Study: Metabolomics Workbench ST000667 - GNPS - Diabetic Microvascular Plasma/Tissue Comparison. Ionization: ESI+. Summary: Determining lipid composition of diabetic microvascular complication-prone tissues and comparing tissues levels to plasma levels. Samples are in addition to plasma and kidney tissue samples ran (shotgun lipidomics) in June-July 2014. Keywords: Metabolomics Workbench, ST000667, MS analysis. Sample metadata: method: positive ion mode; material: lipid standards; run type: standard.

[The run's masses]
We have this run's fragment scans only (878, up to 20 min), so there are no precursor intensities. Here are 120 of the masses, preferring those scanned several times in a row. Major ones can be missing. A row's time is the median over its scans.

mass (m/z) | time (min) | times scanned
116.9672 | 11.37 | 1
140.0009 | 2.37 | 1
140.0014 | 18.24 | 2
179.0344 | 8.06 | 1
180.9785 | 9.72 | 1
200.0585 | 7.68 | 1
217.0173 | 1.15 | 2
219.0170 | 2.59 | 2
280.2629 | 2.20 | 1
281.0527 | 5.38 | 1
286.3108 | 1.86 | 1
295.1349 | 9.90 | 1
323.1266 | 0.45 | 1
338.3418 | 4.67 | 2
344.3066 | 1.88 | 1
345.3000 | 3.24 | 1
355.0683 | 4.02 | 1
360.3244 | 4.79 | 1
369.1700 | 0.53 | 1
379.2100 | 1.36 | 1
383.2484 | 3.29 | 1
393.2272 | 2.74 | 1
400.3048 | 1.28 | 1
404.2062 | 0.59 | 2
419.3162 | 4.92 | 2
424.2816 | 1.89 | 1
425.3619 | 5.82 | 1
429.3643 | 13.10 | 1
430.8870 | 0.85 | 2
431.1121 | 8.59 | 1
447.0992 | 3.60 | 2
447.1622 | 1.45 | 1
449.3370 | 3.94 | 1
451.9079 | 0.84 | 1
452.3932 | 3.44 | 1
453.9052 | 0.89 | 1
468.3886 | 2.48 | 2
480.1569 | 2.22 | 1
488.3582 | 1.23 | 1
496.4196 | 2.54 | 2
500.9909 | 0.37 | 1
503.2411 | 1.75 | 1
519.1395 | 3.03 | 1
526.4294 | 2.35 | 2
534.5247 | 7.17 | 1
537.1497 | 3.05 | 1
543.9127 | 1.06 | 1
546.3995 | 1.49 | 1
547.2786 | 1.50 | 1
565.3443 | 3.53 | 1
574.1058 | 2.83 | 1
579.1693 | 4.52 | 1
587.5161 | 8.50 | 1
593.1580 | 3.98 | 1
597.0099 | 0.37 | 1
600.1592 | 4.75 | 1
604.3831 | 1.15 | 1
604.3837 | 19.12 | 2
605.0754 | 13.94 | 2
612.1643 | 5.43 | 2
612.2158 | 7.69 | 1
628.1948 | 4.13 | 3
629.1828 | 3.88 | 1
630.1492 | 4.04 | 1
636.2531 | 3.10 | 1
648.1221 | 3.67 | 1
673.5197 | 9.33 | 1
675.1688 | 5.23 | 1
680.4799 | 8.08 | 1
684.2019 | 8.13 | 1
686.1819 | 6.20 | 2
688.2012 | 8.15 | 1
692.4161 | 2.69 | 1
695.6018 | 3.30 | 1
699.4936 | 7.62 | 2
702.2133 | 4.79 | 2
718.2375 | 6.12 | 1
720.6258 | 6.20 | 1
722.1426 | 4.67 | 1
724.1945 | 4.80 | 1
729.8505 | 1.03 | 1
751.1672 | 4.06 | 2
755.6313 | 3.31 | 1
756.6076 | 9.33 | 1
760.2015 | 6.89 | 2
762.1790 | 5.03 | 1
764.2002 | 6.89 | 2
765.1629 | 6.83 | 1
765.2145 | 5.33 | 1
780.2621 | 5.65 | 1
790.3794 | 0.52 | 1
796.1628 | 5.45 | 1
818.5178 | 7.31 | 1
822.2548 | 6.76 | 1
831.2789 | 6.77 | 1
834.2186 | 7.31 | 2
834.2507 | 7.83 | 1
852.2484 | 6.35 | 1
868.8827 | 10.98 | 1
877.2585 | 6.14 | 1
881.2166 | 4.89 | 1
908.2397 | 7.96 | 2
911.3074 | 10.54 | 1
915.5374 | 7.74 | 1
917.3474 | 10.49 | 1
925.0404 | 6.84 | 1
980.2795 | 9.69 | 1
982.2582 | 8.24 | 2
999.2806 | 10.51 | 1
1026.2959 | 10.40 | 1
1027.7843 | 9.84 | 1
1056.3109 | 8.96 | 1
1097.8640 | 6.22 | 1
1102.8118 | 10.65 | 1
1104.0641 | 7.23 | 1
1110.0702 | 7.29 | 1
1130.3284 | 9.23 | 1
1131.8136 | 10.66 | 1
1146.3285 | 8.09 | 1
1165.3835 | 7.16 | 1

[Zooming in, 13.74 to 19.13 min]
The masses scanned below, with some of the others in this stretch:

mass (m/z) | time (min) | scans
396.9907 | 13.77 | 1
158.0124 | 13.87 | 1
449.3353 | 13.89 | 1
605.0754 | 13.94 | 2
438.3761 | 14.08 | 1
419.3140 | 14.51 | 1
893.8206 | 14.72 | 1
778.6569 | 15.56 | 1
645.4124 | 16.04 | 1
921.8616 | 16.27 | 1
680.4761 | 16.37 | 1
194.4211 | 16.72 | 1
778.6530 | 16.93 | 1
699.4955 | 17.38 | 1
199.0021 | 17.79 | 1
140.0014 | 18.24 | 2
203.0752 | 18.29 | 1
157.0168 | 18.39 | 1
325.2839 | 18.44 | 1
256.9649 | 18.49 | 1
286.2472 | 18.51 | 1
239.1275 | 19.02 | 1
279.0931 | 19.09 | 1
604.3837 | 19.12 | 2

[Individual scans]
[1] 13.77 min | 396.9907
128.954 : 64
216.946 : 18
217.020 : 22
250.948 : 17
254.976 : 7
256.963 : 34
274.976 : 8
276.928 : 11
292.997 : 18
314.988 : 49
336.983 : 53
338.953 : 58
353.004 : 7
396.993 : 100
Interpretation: Reads as inorganic or metal-containing ion.

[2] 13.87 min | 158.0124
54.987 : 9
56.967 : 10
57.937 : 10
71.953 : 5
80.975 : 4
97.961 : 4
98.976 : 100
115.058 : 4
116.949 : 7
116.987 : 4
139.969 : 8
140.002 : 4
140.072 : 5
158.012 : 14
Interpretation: Reads as inorganic or metal-containing ion.

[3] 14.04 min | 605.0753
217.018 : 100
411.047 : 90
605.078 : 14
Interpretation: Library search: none. Candidate ion formulas, none certain: C26H21O17+, score 0.71. Top candidate: [M+H]+ of C26H20O17.

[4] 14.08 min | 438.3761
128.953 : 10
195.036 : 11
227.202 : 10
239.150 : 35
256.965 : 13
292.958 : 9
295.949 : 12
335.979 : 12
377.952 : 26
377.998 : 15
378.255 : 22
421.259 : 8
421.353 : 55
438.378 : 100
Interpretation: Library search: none. No confident formula. Neutral losses: NH3 to 421.353.

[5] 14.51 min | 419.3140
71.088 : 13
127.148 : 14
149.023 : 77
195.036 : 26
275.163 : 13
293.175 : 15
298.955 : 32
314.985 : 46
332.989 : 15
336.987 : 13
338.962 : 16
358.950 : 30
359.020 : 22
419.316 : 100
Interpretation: Ion formula probably C26H43O4+.

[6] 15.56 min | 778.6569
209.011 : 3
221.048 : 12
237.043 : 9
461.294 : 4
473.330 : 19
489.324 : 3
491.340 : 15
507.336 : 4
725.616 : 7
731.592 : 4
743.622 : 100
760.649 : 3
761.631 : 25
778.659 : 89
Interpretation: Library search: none. No confident formula. Neutral losses: NH3 to 761.631, H2O + NH3 to 743.622.

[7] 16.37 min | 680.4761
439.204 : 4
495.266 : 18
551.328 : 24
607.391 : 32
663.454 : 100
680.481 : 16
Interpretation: [M+NH4]+ of C42H63O4P; probably Tris(2,4-di-tert-butylphenyl)phosphate, CC(C)(C)c1ccc(OP(=O)(Oc2ccc(C(C)(C)C)cc2C(C)(C)C)Oc2ccc(C(C)(C)C)cc2C(C)(C)C)c(C(C)(C)C)c1 or a near isomer.
Candidates for C42H63O4P [M+NH4]+, with the chance of each: Tris(2,4-di-tert-butylphenyl)phosphate, CC(C)(C)c1ccc(OP(=O)(Oc2ccc(C(C)(C)C)cc2C(C)(C)C)Oc2ccc(C(C)(C)C)cc2C(C)(C)C)c(C(C)(C)C)c1 36%; tris(3,5-ditert-butylphenyl) phosphate, CC(C)(C)c1cc(OP(=O)(Oc2cc(C(C)(C)C)cc(C(C)(C)C)c2)Oc2cc(C(C)(C)C)cc(C(C)(C)C)c2)cc(C(C)(C)C)c1 4%; something else 60%
Fragment ions: 680.481 = C42H67NO4P+ (precursor); 663.454 = C42H64O4P+; 607.391 = C38H56O4P+; 551.328 = C34H48O4P+; 495.266 = C30H40O4P+; 439.204 = C26H32O4P+

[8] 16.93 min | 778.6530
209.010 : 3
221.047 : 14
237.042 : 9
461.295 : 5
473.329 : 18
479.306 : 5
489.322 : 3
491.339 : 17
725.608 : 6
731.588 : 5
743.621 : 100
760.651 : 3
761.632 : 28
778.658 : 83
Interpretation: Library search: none. No confident formula. Neutral losses: NH3 to 761.632, H2O + NH3 to 743.621.

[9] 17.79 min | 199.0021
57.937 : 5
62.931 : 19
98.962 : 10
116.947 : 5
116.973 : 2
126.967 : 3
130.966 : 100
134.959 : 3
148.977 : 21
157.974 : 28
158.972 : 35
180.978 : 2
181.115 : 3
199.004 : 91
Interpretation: Reads as inorganic or metal-containing ion.

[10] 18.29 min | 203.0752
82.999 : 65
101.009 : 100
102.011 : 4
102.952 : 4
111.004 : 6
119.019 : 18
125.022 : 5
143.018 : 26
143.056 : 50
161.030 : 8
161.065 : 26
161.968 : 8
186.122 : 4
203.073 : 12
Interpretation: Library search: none. No confident formula. Neutral losses: C2H2O to 161.065, C2H4O2 to 143.056.

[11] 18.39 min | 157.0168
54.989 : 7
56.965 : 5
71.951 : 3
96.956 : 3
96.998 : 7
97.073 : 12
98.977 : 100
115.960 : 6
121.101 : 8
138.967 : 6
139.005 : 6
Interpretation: Reads as inorganic or metal-containing ion.

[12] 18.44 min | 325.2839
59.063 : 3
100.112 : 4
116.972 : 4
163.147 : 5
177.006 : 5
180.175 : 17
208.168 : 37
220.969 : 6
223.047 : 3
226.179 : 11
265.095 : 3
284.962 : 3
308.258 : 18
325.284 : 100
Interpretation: Composition C19H37N2O2+; not identified further. A better scan would help confirm this.
Fragment ions: 325.284 = C19H37N2O2+ (precursor); 308.258 = C19H34NO2+; 226.179 = C13H24NO2+; 208.168 = C13H22NO+; 180.175 = C12H22N+; 163.147 = C12H19+; 100.112 = C6H14N+

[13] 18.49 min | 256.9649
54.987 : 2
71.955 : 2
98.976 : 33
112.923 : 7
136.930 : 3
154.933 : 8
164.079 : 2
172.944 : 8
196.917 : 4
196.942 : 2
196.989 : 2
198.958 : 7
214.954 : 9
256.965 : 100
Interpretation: Reads as inorganic or metal-containing ion.

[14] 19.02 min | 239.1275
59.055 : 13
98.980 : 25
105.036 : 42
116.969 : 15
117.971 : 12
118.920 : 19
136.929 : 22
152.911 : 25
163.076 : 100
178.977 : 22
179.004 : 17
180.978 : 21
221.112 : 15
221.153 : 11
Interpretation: Ion formula probably C13H19O4+. Much of the strong signal is not assigned to this ion.

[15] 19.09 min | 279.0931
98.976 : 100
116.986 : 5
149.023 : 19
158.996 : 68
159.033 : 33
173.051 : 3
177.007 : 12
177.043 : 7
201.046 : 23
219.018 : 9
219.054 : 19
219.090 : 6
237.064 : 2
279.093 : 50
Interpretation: Reads as metal adduct ion.

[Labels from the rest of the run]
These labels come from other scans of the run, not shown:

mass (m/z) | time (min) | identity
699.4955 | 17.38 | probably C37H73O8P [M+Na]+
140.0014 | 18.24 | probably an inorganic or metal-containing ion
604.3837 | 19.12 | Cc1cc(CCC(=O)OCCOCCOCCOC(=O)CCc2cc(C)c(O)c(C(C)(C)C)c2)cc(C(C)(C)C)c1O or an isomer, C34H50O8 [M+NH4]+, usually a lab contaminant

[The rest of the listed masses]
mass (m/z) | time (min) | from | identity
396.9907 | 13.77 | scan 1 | probably an inorganic or metal-containing ion
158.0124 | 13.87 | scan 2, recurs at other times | probably an inorganic or metal-containing ion (perhaps background, or a peak's tail)
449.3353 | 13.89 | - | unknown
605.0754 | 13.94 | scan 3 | unknown
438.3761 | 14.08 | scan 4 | unknown
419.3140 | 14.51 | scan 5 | tentatively C26H43O4+
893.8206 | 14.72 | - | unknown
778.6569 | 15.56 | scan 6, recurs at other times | unknown (perhaps background, or a peak's tail)
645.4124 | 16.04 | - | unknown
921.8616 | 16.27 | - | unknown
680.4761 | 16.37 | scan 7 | likely Tris(2,4-di-tert-butylphenyl)phosphate or an isomer, C42H63O4P [M+NH4]+, usually a lab contaminant
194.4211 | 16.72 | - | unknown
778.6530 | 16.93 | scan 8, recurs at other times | unknown (perhaps background, or a peak's tail)
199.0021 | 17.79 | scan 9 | probably an inorganic or metal-containing ion
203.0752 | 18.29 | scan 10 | unknown
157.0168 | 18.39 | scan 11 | probably an inorganic or metal-containing ion
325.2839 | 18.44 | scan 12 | probably C19H37N2O2+
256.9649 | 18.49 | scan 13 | probably an inorganic or metal-containing ion
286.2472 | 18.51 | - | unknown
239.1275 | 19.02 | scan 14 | tentatively C13H19O4+ (the spectrum may be mixed)
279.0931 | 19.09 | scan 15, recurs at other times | probably a metal adduct ion (perhaps background, or a peak's tail)